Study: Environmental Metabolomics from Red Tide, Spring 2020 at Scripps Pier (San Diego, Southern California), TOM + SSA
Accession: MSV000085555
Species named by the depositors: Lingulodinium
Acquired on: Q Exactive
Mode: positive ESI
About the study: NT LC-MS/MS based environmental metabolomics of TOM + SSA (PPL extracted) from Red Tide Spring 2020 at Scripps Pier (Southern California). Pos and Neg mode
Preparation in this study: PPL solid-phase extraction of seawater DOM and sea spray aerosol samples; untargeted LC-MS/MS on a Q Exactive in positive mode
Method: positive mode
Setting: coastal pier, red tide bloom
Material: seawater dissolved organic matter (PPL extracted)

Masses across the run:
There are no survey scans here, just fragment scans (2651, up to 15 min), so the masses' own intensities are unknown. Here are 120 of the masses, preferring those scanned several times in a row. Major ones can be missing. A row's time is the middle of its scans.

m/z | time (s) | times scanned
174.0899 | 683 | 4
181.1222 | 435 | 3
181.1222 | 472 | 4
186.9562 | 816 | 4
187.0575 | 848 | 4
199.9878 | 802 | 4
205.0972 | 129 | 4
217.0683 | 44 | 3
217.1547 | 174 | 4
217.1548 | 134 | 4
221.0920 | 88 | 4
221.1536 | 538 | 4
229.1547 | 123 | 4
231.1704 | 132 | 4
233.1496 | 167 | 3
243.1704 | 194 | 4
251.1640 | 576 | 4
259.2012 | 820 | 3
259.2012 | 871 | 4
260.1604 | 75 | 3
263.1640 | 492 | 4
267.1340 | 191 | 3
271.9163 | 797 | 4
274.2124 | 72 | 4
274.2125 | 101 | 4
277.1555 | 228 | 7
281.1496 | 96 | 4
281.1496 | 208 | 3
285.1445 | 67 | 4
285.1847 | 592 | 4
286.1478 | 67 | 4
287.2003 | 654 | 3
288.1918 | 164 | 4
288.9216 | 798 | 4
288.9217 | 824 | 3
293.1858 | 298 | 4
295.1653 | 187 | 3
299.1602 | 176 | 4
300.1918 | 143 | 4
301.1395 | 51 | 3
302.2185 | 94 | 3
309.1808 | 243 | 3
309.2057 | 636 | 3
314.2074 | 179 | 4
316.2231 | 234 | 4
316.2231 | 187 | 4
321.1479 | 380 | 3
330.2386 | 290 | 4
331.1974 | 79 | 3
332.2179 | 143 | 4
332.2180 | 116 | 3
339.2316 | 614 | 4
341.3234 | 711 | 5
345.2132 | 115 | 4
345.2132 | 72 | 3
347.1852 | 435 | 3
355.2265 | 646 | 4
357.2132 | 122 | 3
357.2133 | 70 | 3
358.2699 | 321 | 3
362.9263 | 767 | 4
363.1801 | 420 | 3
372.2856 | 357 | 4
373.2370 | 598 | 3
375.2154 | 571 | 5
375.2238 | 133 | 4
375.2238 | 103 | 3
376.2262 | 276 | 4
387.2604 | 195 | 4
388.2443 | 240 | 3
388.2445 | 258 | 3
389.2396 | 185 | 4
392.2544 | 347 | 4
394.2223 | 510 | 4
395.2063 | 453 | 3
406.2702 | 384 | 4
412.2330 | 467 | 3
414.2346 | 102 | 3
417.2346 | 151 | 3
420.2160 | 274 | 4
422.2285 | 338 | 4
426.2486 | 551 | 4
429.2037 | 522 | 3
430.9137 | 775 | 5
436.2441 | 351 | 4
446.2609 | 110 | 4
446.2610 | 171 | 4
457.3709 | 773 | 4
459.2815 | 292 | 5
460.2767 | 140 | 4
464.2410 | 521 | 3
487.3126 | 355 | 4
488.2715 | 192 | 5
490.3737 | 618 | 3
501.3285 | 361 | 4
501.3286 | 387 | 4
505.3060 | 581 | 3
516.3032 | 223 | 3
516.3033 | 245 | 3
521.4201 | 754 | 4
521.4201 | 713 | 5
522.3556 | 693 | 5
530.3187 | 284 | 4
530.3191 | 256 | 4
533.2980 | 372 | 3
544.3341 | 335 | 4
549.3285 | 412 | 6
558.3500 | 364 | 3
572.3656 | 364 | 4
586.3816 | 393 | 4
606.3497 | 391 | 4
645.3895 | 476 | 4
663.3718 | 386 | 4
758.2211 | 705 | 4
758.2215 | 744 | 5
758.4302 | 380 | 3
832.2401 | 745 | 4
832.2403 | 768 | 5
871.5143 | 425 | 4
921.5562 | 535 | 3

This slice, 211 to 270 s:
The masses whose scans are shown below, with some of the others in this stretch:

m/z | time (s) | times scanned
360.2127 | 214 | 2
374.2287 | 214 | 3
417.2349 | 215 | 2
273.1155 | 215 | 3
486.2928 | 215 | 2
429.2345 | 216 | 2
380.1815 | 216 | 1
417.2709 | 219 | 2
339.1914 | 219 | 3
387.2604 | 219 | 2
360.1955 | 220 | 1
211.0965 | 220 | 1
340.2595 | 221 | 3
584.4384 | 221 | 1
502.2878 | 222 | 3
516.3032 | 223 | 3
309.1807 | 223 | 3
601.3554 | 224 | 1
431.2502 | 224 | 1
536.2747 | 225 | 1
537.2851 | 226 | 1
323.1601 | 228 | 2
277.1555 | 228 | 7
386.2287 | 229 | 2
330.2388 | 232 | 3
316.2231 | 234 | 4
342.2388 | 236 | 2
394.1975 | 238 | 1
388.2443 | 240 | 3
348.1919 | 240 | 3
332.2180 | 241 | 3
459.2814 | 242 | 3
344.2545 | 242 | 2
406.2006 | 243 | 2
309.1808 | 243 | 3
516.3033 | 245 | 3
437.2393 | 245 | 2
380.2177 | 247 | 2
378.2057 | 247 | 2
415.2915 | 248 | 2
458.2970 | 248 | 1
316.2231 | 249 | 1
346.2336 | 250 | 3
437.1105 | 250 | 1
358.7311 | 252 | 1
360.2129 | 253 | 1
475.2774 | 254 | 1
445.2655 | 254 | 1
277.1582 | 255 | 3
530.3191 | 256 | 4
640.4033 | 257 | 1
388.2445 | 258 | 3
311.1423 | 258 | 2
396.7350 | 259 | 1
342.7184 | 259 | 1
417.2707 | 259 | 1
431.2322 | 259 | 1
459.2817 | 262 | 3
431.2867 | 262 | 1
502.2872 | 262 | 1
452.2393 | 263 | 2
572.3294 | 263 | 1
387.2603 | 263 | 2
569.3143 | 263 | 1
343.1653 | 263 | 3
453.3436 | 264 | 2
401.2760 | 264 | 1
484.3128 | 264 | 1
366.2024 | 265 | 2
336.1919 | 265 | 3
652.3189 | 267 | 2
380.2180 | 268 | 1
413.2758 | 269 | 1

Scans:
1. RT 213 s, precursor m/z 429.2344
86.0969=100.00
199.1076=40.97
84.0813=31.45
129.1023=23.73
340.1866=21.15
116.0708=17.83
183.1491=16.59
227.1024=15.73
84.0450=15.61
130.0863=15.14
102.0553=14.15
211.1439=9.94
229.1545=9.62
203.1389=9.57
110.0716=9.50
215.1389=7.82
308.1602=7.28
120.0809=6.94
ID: Ion C19H33N4O7+, likely [M+H]+ of C19H32N4O7; structure open. Confidence 0.90.
Fragment ions:
- m/z 340.1866 C16H26N3O5+ (C3H7NO2 lost)
- m/z 308.1602 C15H22N3O4+
- m/z 229.1545 C11H21N2O3+
- m/z 227.1024 C10H15N2O4+
- m/z 215.1389 C10H19N2O3+
- m/z 211.1439 C11H19N2O2+
- m/z 203.1389 C9H19N2O3+
- m/z 199.1076 C9H15N2O3+
- m/z 183.1491 C10H19N2O+
- m/z 130.0863 C6H12NO2+
- m/z 116.0708 C5H10NO2+
- m/z 110.0716 C5H8N3+
- m/z 102.0553 C4H8NO2+
- m/z 86.0969 C5H12N+
- m/z 84.0813 C5H10N+
- m/z 84.0450 C4H6NO+

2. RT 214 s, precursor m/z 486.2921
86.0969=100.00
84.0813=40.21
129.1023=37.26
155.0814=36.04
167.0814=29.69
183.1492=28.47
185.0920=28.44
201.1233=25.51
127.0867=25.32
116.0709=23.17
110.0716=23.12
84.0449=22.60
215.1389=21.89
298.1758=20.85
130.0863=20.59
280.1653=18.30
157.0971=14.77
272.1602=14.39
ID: Ion formula probably C22H40N5O7+. Another ion of the same compound would help confirm this. Confidence 0.80.
Fragment ions:
- m/z 298.1758 C14H24N3O4+
- m/z 280.1653 C14H22N3O3+
- m/z 272.1602 C12H22N3O4+
- m/z 215.1389 C10H19N2O3+
- m/z 201.1233 C9H17N2O3+
- m/z 185.0920 C8H13N2O3+
- m/z 183.1492 C10H19N2O+
- m/z 167.0814 C8H11N2O2+
- m/z 157.0971 C7H13N2O2+
- m/z 155.0814 C7H11N2O2+
- m/z 130.0863 C6H12NO2+
- m/z 127.0867 C6H11N2O+
- m/z 116.0709 C5H10NO2+
- m/z 110.0716 C5H8N3+
- m/z 86.0969 C5H12N+
- m/z 84.0813 C5H10N+
- m/z 84.0449 C4H6NO+

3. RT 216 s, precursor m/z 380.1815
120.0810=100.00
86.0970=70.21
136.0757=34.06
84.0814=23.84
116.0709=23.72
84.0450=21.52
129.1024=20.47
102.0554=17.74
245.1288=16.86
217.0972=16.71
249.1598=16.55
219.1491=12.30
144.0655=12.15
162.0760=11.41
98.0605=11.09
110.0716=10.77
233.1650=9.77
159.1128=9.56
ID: Ion C18H26N3O6+, likely [M+H]+ of C18H25N3O6; structure open. Confidence 0.97.
Fragment ions:
- m/z 249.1598 C14H21N2O2+
- m/z 245.1288 C14H17N2O2+
- m/z 233.1650 C14H21N2O+
- m/z 219.1491 C13H19N2O+
- m/z 217.0972 C12H13N2O2+
- m/z 162.0760 C6H12NO4+
- m/z 159.1128 C7H15N2O2+
- m/z 144.0655 C6H10NO3+
- m/z 136.0757 C8H10NO+
- m/z 116.0709 C5H10NO2+
- m/z 110.0716 C5H8N3+
- m/z 102.0554 C4H8NO2+
- m/z 98.0605 C5H8NO+
- m/z 86.0970 C5H12N+
- m/z 84.0814 C5H10N+
- m/z 84.0450 C4H6NO+

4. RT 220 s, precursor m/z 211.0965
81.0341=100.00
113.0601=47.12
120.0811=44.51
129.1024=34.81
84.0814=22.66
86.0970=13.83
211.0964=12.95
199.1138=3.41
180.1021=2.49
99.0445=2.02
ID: Fragments with one fitting formula: 113.0601 C6H9O2+. No confident formula. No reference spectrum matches.

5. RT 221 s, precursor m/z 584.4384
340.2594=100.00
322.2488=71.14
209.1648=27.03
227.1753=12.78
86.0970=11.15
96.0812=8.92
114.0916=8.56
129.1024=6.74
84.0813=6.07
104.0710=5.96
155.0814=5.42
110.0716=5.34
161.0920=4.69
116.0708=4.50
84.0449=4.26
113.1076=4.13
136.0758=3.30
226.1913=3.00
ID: Fragments with one fitting formula: 155.0814 C7H11N2O2+, 114.0916 C6H12NO+, 110.0716 C5H8N3+, 104.0710 C4H10NO2+, 96.0812 C6H10N+, 86.0970 C5H12N+, 84.0813 C5H10N+. Tentative formulas, best first: C30H58N5O6+, score 0.09. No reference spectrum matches.

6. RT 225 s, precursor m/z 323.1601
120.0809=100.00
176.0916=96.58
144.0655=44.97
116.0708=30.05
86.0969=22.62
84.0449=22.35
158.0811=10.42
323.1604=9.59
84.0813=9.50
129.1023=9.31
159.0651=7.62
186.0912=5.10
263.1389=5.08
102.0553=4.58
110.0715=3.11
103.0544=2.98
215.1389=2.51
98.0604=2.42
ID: [M+H]+ of C16H22N2O5; probably COC(=O)CCC(NC(=O)C(N)Cc1ccccc1)C(=O)OC or a near isomer. Confidence 0.71. Likely class: Carboxylic acids and derivatives.
Fragment ions:
- m/z 323.1604 C16H23N2O5+ precursor
- m/z 263.1389 C14H19N2O3+ (C2H4O2 lost)
- m/z 186.0912 C12H12NO+
- m/z 176.0916 C7H14NO4+
- m/z 159.0651 C7H11O4+
- m/z 158.0811 C7H12NO3+
- m/z 144.0655 C6H10NO3+
- m/z 116.0708 C5H10NO2+
- m/z 102.0553 C4H8NO2+
- m/z 86.0969 C5H12N+
- m/z 84.0813 C5H10N+
- m/z 84.0449 C4H6NO+

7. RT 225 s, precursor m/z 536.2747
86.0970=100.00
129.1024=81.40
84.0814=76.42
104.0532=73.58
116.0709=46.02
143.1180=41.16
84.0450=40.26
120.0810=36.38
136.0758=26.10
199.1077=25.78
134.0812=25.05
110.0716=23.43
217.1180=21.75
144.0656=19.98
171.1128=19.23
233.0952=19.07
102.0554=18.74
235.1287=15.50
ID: Fragments with one fitting formula: 171.1128 C8H15N2O2+, 144.0656 C6H10NO3+, 143.1180 C7H15N2O+, 136.0758 C8H10NO+, 134.0812 C5H12NO3+, 116.0709 C5H10NO2+, 110.0716 C5H8N3+, 102.0554 C4H8NO2+, 86.0970 C5H12N+. No confident formula. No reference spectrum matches.

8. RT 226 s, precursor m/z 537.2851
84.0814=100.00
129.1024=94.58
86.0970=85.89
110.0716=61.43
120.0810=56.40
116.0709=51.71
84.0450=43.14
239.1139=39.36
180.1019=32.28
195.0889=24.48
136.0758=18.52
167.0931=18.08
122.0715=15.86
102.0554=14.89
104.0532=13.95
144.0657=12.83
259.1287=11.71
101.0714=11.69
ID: Fragments with one fitting formula: 167.0931 C7H11N4O+, 144.0657 C6H10NO3+, 136.0758 C8H10NO+, 122.0715 C6H8N3+, 116.0709 C5H10NO2+, 110.0716 C5H8N3+, 102.0554 C4H8NO2+, 101.0714 C4H9N2O+, 86.0970 C5H12N+. No confident formula. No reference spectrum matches.

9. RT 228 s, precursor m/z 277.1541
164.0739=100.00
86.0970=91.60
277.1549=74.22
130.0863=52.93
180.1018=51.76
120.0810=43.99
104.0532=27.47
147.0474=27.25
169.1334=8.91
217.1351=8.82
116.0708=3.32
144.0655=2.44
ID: Ion C15H21N2O3+, likely [M+H]+ of C15H20N2O3; structure open. Confidence 0.79.
Fragment ions:
- m/z 277.1549 C15H21N2O3+ precursor
- m/z 180.1018 C10H14NO2+ (C5H7NO lost)
- m/z 169.1334 C9H17N2O+
- m/z 130.0863 C6H12NO2+
- m/z 86.0970 C5H12N+

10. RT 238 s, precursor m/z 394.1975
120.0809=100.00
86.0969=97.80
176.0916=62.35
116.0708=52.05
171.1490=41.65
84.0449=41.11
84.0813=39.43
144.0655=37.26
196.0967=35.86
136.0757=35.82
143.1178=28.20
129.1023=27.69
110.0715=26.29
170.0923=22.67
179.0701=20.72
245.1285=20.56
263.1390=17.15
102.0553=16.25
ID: Ion C19H28N3O6+, likely [M+H]+ of C19H27N3O6; structure open. Confidence 0.96.
Fragment ions:
- m/z 263.1390 C14H19N2O3+
- m/z 245.1285 C14H17N2O2+
- m/z 196.0967 C10H14NO3+
- m/z 179.0701 C10H11O3+
- m/z 176.0916 C7H14NO4+
- m/z 171.1490 C9H19N2O+
- m/z 170.0923 C7H12N3O2+
- m/z 144.0655 C6H10NO3+
- m/z 143.1178 C7H15N2O+
- m/z 136.0757 C8H10NO+
- m/z 116.0708 C5H10NO2+
- m/z 110.0715 C5H8N3+
- m/z 102.0553 C4H8NO2+
- m/z 86.0969 C5H12N+
- m/z 84.0813 C5H10N+
- m/z 84.0449 C4H6NO+

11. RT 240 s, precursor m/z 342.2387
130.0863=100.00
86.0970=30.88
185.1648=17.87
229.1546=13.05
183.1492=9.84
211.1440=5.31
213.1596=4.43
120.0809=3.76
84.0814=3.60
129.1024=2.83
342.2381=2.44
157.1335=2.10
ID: Tentatively Leu-Ile-Pro, CCC(C)C(NC(=O)C(N)CC(C)C)C(=O)N1CCCC1C(=O)O or a related isomer (C17H31N3O4, [M+H]+). Confidence 0.51.
Fragment ions:
- m/z 342.2381 C17H32N3O4+ precursor
- m/z 229.1546 C11H21N2O3+
- m/z 213.1596 C11H21N2O2+
- m/z 211.1440 C11H19N2O2+
- m/z 185.1648 C10H21N2O+
- m/z 183.1492 C10H19N2O+
- m/z 130.0863 C6H12NO2+
- m/z 86.0970 C5H12N+

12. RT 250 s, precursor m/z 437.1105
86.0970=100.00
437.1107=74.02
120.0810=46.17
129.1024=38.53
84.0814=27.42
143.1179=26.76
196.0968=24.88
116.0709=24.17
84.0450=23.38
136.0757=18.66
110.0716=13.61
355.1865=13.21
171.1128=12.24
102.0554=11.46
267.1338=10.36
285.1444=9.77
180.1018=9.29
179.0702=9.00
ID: Fragments with one fitting formula: 171.1128 C8H15N2O2+, 143.1179 C7H15N2O+, 136.0757 C8H10NO+, 116.0709 C5H10NO2+, 110.0716 C5H8N3+, 102.0554 C4H8NO2+, 86.0970 C5H12N+, 84.0814 C5H10N+. Tentative formulas, best first: C20H22ClN2O7+, score 0.24. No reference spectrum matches.

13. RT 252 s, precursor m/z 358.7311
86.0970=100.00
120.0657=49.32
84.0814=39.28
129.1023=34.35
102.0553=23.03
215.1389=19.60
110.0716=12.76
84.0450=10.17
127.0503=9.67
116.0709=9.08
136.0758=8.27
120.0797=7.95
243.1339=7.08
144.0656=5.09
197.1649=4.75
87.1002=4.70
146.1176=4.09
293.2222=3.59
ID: Fragments with one fitting formula: 144.0656 C6H10NO3+, 136.0758 C8H10NO+, 127.0503 C5H7N2O2+, 116.0709 C5H10NO2+, 110.0716 C5H8N3+, 102.0553 C4H8NO2+, 86.0970 C5H12N+, 84.0814 C5H10N+. No confident formula. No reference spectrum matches.

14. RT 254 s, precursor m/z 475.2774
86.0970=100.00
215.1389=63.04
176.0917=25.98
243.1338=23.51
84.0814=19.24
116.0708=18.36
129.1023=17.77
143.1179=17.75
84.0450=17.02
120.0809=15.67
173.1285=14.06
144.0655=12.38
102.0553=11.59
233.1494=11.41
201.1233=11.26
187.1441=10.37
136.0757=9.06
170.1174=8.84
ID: Fragments with one fitting formula: 173.1285 C8H17N2O2+, 170.1174 C9H16NO2+, 144.0655 C6H10NO3+, 143.1179 C7H15N2O+, 136.0757 C8H10NO+, 116.0708 C5H10NO2+, 102.0553 C4H8NO2+, 86.0970 C5H12N+, 84.0814 C5H10N+, 84.0450 C4H6NO+. No confident formula. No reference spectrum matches.

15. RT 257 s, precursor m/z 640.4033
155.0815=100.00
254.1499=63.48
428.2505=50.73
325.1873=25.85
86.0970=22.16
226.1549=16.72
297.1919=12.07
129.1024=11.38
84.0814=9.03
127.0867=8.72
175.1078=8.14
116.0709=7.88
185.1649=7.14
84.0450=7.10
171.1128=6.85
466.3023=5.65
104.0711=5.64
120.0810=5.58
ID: Ion C30H54N7O8+, likely [M+H]+ of C30H53N7O8; structure open. Confidence 0.83.
Fragment ions:
- m/z 466.3023 C23H40N5O5+
- m/z 428.2505 C19H34N5O6+
- m/z 325.1873 C15H25N4O4+
- m/z 254.1499 C12H20N3O3+
- m/z 226.1549 C11H20N3O2+
- m/z 185.1649 C10H21N2O+
- m/z 175.1078 C7H15N2O3+
- m/z 171.1128 C8H15N2O2+
- m/z 155.0815 C7H11N2O2+
- m/z 127.0867 C6H11N2O+
- m/z 116.0709 C5H10NO2+
- m/z 104.0711 C4H10NO2+
- m/z 86.0970 C5H12N+
- m/z 84.0814 C5H10N+
- m/z 84.0450 C4H6NO+

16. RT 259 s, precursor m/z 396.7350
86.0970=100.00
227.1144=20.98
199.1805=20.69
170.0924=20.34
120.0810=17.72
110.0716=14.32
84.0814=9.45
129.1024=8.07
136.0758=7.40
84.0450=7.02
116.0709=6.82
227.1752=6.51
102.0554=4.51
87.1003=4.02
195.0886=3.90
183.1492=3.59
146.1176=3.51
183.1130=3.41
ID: Fragments with one fitting formula: 170.0924 C7H12N3O2+, 136.0758 C8H10NO+, 116.0709 C5H10NO2+, 110.0716 C5H8N3+, 86.0970 C5H12N+. No confident formula. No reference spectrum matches.

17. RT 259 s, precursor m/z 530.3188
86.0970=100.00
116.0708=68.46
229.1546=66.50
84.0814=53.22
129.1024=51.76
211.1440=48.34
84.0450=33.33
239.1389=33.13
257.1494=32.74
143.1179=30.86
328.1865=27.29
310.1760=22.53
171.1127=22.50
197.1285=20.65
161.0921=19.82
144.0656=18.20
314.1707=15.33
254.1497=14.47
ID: Ion formula probably C24H44N5O8+. This scan alone may not settle the call. Confidence 0.74.
Fragment ions:
- m/z 328.1865 C15H26N3O5+
- m/z 314.1707 C14H24N3O5+
- m/z 310.1760 C15H24N3O4+
- m/z 257.1494 C12H21N2O4+
- m/z 254.1497 C12H20N3O3+
- m/z 239.1389 C12H19N2O3+
- m/z 229.1546 C11H21N2O3+
- m/z 211.1440 C11H19N2O2+
- m/z 197.1285 C10H17N2O2+
- m/z 171.1127 C8H15N2O2+
- m/z 161.0921 C6H13N2O3+
- m/z 144.0656 C6H10NO3+
- m/z 143.1179 C7H15N2O+
- m/z 116.0708 C5H10NO2+
- m/z 86.0970 C5H12N+
- m/z 84.0814 C5H10N+
- m/z 84.0450 C4H6NO+

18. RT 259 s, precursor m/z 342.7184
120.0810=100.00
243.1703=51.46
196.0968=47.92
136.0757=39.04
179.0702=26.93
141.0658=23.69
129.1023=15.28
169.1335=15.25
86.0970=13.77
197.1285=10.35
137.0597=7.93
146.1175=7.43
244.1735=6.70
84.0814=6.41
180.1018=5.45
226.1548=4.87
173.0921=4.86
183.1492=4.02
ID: Fragments with one fitting formula: 141.0658 C6H9N2O2+, 136.0757 C8H10NO+, 86.0970 C5H12N+, 84.0814 C5H10N+. No confident formula. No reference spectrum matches.

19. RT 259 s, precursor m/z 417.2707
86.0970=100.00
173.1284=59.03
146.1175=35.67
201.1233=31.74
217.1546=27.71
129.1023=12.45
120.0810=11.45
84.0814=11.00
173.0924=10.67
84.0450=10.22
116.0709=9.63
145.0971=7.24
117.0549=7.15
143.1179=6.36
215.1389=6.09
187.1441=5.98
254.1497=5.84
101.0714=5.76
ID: Ion C19H37N4O6+, likely [M+H]+ of C19H36N4O6; structure open. Confidence 0.82.
Fragment ions:
- m/z 254.1497 C12H20N3O3+
- m/z 217.1546 C10H21N2O3+
- m/z 215.1389 C10H19N2O3+
- m/z 201.1233 C9H17N2O3+
- m/z 187.1441 C9H19N2O2+
- m/z 173.1284 C8H17N2O2+
- m/z 173.0924 C7H13N2O3+
- m/z 146.1175 C7H16NO2+
- m/z 145.0971 C6H13N2O2+
- m/z 143.1179 C7H15N2O+
- m/z 117.0549 C5H9O3+
- m/z 116.0709 C5H10NO2+
- m/z 101.0714 C4H9N2O+
- m/z 86.0970 C5H12N+
- m/z 84.0814 C5H10N+
- m/z 84.0450 C4H6NO+

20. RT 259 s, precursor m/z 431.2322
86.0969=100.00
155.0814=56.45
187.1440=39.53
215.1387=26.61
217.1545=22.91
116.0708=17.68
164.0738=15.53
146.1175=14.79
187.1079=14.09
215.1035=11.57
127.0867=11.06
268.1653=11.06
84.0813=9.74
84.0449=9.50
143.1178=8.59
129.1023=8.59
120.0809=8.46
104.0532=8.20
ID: Ion formula probably C19H35N4O5S+. Confidence 0.57.
Fragment ions:
- m/z 268.1653 C13H22N3O3+
- m/z 217.1545 C10H21N2O3+
- m/z 215.1387 C10H19N2O3+
- m/z 215.1035 C9H15N2O4+
- m/z 187.1440 C9H19N2O2+
- m/z 187.1079 C8H15N2O3+
- m/z 164.0738 C6H14NO2S+
- m/z 155.0814 C7H11N2O2+
- m/z 146.1175 C7H16NO2+
- m/z 143.1178 C7H15N2O+
- m/z 127.0867 C6H11N2O+
- m/z 116.0708 C5H10NO2+
- m/z 104.0532 C4H10NS+
- m/z 86.0969 C5H12N+
- m/z 84.0813 C5H10N+
- m/z 84.0449 C4H6NO+

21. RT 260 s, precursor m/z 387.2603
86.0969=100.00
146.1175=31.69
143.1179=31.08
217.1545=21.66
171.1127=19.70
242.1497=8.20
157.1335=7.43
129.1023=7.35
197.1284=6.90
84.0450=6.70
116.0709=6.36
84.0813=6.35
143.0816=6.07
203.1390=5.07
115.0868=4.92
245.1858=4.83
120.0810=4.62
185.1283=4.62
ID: Ion C18H35N4O5+, likely [M+H]+ of C18H34N4O5; structure open. Confidence 0.81.
Fragment ions:
- m/z 245.1858 C12H25N2O3+
- m/z 242.1497 C11H20N3O3+
- m/z 217.1545 C10H21N2O3+
- m/z 203.1390 C9H19N2O3+
- m/z 197.1284 C10H17N2O2+
- m/z 185.1283 C9H17N2O2+
- m/z 171.1127 C8H15N2O2+
- m/z 157.1335 C8H17N2O+
- m/z 146.1175 C7H16NO2+
- m/z 143.1179 C7H15N2O+
- m/z 143.0816 C6H11N2O2+
- m/z 116.0709 C5H10NO2+
- m/z 115.0868 C5H11N2O+
- m/z 86.0969 C5H12N+
- m/z 84.0813 C5H10N+
- m/z 84.0450 C4H6NO+

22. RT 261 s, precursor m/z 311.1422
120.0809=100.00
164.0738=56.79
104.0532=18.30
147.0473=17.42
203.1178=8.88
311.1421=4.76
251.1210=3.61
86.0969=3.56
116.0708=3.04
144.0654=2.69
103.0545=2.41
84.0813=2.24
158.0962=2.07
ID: [M+H]+ of C15H22N2O3S; probably COC(=O)C(CCSC)NC(=O)C(N)Cc1ccccc1 or a near isomer. Confidence 0.74. Likely class: Carboxylic acids and derivatives.
Fragment ions:
- m/z 311.1421 C15H23N2O3S+ precursor
- m/z 203.1178 C12H15N2O+
- m/z 164.0738 C6H14NO2S+
- m/z 147.0473 C6H11O2S+
- m/z 104.0532 C4H10NS+

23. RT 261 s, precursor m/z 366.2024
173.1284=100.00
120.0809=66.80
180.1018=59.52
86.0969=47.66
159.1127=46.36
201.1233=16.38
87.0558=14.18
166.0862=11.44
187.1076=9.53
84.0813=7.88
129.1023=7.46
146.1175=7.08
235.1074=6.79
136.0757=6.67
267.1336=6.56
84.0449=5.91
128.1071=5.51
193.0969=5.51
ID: Ion C18H28N3O5+, likely [M+H]+ of C18H27N3O5; structure open. Confidence 0.88. Likely class: Polypeptides. This scan alone may not settle the call.
Chance of each structure for C18H27N3O5 [M+H]+:
- Ser-Phe-Leu, CC(C)CC(NC(=O)C(Cc1ccccc1)NC(=O)C(N)CO)C(=O)O: 0.16
- Ser-Phe-Ile, CCC(C)C(NC(=O)C(Cc1ccccc1)NC(=O)C(N)CO)C(=O)O: 0.11
- none of these: 0.73
Fragment ions:
- m/z 267.1336 C13H19N2O4+ (C5H9NO lost)
- m/z 235.1074 C12H15N2O3+
- m/z 201.1233 C9H17N2O3+
- m/z 193.0969 C10H13N2O2+
- m/z 187.1076 C8H15N2O3+
- m/z 180.1018 C10H14NO2+
- m/z 173.1284 C8H17N2O2+
- m/z 166.0862 C9H12NO2+
- m/z 159.1127 C7H15N2O2+
- m/z 146.1175 C7H16NO2+
- m/z 136.0757 C8H10NO+
- m/z 128.1071 C7H14NO+
- m/z 87.0558 C3H7N2O+
- m/z 86.0969 C5H12N+
- m/z 84.0813 C5H10N+
- m/z 84.0449 C4H6NO+

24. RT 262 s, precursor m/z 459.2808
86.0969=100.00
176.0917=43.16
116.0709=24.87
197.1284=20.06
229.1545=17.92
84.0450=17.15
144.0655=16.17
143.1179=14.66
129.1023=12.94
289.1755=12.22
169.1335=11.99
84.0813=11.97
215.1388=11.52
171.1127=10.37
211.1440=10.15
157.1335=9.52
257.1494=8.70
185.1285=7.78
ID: Ion formula probably C21H39N4O7+. Confidence 0.54.
Fragment ions:
- m/z 289.1755 C13H25N2O5+
- m/z 257.1494 C12H21N2O4+
- m/z 229.1545 C11H21N2O3+
- m/z 215.1388 C10H19N2O3+
- m/z 211.1440 C11H19N2O2+
- m/z 197.1284 C10H17N2O2+
- m/z 185.1285 C9H17N2O2+
- m/z 176.0917 C7H14NO4+
- m/z 171.1127 C8H15N2O2+
- m/z 169.1335 C9H17N2O+
- m/z 157.1335 C8H17N2O+
- m/z 144.0655 C6H10NO3+
- m/z 143.1179 C7H15N2O+
- m/z 116.0709 C5H10NO2+
- m/z 86.0969 C5H12N+
- m/z 84.0813 C5H10N+
- m/z 84.0450 C4H6NO+

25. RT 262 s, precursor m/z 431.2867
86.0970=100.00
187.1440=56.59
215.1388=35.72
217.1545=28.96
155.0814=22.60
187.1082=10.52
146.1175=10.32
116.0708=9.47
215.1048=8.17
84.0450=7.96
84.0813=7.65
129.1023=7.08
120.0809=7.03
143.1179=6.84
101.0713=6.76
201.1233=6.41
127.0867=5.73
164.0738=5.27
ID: Ion formula probably C20H39N4O6+. Another ion of the same compound would help confirm this. Confidence 0.82.
Fragment ions:
- m/z 217.1545 C10H21N2O3+
- m/z 215.1388 C10H19N2O3+
- m/z 201.1233 C9H17N2O3+
- m/z 187.1440 C9H19N2O2+
- m/z 187.1082 C8H15N2O3+
- m/z 155.0814 C7H11N2O2+
- m/z 146.1175 C7H16NO2+
- m/z 143.1179 C7H15N2O+
- m/z 127.0867 C6H11N2O+
- m/z 116.0708 C5H10NO2+
- m/z 101.0713 C4H9N2O+
- m/z 86.0970 C5H12N+
- m/z 84.0813 C5H10N+
- m/z 84.0450 C4H6NO+

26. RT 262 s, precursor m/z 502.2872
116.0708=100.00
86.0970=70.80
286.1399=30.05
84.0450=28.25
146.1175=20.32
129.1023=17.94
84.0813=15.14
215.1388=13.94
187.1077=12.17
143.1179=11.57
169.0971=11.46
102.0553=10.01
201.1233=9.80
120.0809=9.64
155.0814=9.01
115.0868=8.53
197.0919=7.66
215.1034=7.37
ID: Ion C22H40N5O8+, likely [M+H]+ of C22H39N5O8; structure open. This scan alone may not settle the call. Confidence 0.85.
Fragment ions:
- m/z 286.1399 C12H20N3O5+
- m/z 215.1388 C10H19N2O3+
- m/z 215.1034 C9H15N2O4+
- m/z 201.1233 C9H17N2O3+
- m/z 197.0919 C9H13N2O3+
- m/z 187.1077 C8H15N2O3+
- m/z 169.0971 C8H13N2O2+
- m/z 155.0814 C7H11N2O2+
- m/z 146.1175 C7H16NO2+
- m/z 143.1179 C7H15N2O+
- m/z 116.0708 C5H10NO2+
- m/z 115.0868 C5H11N2O+
- m/z 102.0553 C4H8NO2+
- m/z 86.0970 C5H12N+
- m/z 84.0813 C5H10N+
- m/z 84.0450 C4H6NO+

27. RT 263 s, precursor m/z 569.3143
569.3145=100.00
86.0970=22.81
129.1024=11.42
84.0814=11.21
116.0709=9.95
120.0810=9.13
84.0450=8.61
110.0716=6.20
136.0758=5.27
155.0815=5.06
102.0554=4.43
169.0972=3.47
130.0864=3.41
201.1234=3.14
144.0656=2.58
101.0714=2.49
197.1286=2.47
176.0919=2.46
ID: Fragments with one fitting formula: 169.0972 C8H13N2O2+, 155.0815 C7H11N2O2+, 144.0656 C6H10NO3+, 136.0758 C8H10NO+, 130.0864 C6H12NO2+, 116.0709 C5H10NO2+, 110.0716 C5H8N3+, 102.0554 C4H8NO2+, 101.0714 C4H9N2O+, 86.0970 C5H12N+. No confident formula. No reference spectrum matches.

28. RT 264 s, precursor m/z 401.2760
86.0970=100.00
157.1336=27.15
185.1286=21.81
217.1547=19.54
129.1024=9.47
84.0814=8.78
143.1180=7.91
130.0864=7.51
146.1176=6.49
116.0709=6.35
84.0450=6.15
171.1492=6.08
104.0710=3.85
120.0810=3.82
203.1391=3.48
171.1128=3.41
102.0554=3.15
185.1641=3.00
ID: Ion C19H37N4O5+, likely [M+H]+ of C19H36N4O5; structure open. Confidence 0.82.
Fragment ions:
- m/z 217.1547 C10H21N2O3+
- m/z 185.1286 C9H17N2O2+
- m/z 171.1492 C9H19N2O+
- m/z 157.1336 C8H17N2O+
- m/z 146.1176 C7H16NO2+
- m/z 143.1180 C7H15N2O+
- m/z 130.0864 C6H12NO2+
- m/z 116.0709 C5H10NO2+
- m/z 86.0970 C5H12N+
- m/z 84.0814 C5H10N+
- m/z 84.0450 C4H6NO+

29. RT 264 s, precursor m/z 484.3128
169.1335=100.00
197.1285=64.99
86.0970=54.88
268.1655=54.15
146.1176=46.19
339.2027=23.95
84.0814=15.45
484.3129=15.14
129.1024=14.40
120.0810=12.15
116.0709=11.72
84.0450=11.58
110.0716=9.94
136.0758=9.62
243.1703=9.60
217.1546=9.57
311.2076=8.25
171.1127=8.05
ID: Ion C23H42N5O6+, likely [M+H]+ of C23H41N5O6; structure open. Confidence 0.82.
Fragment ions:
- m/z 484.3129 C23H42N5O6+ precursor
- m/z 339.2027 C16H27N4O4+
- m/z 311.2076 C15H27N4O3+
- m/z 268.1655 C13H22N3O3+
- m/z 243.1703 C12H23N2O3+
- m/z 217.1546 C10H21N2O3+
- m/z 197.1285 C10H17N2O2+
- m/z 171.1127 C8H15N2O2+
- m/z 169.1335 C9H17N2O+
- m/z 146.1176 C7H16NO2+
- m/z 136.0758 C8H10NO+
- m/z 116.0709 C5H10NO2+
- m/z 110.0716 C5H8N3+
- m/z 86.0970 C5H12N+
- m/z 84.0814 C5H10N+
- m/z 84.0450 C4H6NO+

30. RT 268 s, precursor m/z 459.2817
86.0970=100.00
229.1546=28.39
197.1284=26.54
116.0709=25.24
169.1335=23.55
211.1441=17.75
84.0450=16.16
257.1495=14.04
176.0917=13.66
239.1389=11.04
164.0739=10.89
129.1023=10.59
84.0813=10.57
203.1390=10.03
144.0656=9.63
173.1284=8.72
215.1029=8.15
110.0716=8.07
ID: Ion formula probably C21H39N4O7+. Confidence 0.54.
Fragment ions:
- m/z 257.1495 C12H21N2O4+
- m/z 239.1389 C12H19N2O3+
- m/z 229.1546 C11H21N2O3+
- m/z 215.1029 C9H15N2O4+
- m/z 211.1441 C11H19N2O2+
- m/z 203.1390 C9H19N2O3+
- m/z 197.1284 C10H17N2O2+
- m/z 176.0917 C7H14NO4+
- m/z 173.1284 C8H17N2O2+
- m/z 169.1335 C9H17N2O+
- m/z 144.0656 C6H10NO3+
- m/z 116.0709 C5H10NO2+
- m/z 110.0716 C5H8N3+
- m/z 86.0970 C5H12N+
- m/z 84.0813 C5H10N+
- m/z 84.0450 C4H6NO+

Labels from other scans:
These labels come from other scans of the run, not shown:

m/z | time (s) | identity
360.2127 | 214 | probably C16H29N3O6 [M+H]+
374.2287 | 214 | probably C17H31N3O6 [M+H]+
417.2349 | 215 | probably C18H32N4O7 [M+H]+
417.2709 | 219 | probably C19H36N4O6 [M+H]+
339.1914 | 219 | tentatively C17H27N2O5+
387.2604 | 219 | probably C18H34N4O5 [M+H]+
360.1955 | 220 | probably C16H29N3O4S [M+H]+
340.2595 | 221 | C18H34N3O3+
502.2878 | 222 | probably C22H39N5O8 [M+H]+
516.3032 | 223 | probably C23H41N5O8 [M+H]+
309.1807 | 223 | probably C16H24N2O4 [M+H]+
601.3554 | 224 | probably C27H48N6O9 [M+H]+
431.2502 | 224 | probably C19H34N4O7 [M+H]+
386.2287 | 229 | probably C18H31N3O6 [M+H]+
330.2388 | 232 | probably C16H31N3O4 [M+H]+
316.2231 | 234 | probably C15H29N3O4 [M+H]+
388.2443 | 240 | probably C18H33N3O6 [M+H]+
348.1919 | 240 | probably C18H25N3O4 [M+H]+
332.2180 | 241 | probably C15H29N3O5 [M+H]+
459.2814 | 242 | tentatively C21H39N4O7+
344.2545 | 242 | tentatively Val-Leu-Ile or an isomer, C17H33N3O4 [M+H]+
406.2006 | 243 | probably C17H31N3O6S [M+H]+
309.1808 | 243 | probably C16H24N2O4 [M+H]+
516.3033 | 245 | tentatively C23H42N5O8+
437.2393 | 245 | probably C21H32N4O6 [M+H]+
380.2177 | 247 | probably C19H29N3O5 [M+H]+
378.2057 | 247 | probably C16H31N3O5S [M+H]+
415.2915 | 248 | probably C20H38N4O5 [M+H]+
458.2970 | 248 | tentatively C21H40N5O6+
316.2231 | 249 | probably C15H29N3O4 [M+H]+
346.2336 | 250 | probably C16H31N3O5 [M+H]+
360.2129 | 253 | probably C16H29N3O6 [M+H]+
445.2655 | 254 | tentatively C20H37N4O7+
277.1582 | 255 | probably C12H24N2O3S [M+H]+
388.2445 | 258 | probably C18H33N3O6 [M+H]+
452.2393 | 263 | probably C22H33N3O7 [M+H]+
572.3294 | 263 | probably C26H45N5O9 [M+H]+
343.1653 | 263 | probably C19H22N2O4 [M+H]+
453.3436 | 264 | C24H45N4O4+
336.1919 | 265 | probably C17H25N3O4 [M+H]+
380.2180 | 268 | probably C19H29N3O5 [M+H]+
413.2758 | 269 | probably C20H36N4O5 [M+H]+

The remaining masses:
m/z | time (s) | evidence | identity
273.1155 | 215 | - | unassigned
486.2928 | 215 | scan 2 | tentatively C22H40N5O7+
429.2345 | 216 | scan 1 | probably C19H32N4O7 [M+H]+
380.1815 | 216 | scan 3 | probably C18H25N3O6 [M+H]+
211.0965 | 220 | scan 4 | unassigned
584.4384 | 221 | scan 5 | unassigned
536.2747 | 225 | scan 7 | unassigned
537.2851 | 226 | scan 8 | unassigned
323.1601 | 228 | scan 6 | likely COC(=O)CCC(NC(=O)C(N)Cc1ccccc1)C(=O)OC or an isomer, C16H22N2O5 [M+H]+
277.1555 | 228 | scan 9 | probably C15H20N2O3 [M+H]+
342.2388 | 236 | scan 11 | tentatively Leu-Ile-Pro or an isomer, C17H31N3O4 [M+H]+
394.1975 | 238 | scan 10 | probably C19H27N3O6 [M+H]+
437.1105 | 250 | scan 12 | unassigned
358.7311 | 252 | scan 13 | unassigned
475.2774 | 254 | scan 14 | unassigned
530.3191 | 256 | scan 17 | tentatively C24H44N5O8+
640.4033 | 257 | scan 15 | probably C30H53N7O8 [M+H]+
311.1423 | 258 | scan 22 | likely COC(=O)C(CCSC)NC(=O)C(N)Cc1ccccc1 or an isomer, C15H22N2O3S [M+H]+
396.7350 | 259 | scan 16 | unassigned
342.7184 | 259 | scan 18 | unassigned
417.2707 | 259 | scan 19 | probably C19H36N4O6 [M+H]+
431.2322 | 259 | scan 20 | tentatively C19H35N4O5S+
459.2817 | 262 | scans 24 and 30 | tentatively C21H39N4O7+
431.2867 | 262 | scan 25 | tentatively C20H39N4O6+
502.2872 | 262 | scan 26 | probably C22H39N5O8 [M+H]+
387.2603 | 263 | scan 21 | probably C18H34N4O5 [M+H]+
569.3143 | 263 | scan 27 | unassigned
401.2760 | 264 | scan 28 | probably C19H36N4O5 [M+H]+
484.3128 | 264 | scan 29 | probably C23H41N5O6 [M+H]+
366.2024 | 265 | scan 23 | probably C18H27N3O5 [M+H]+
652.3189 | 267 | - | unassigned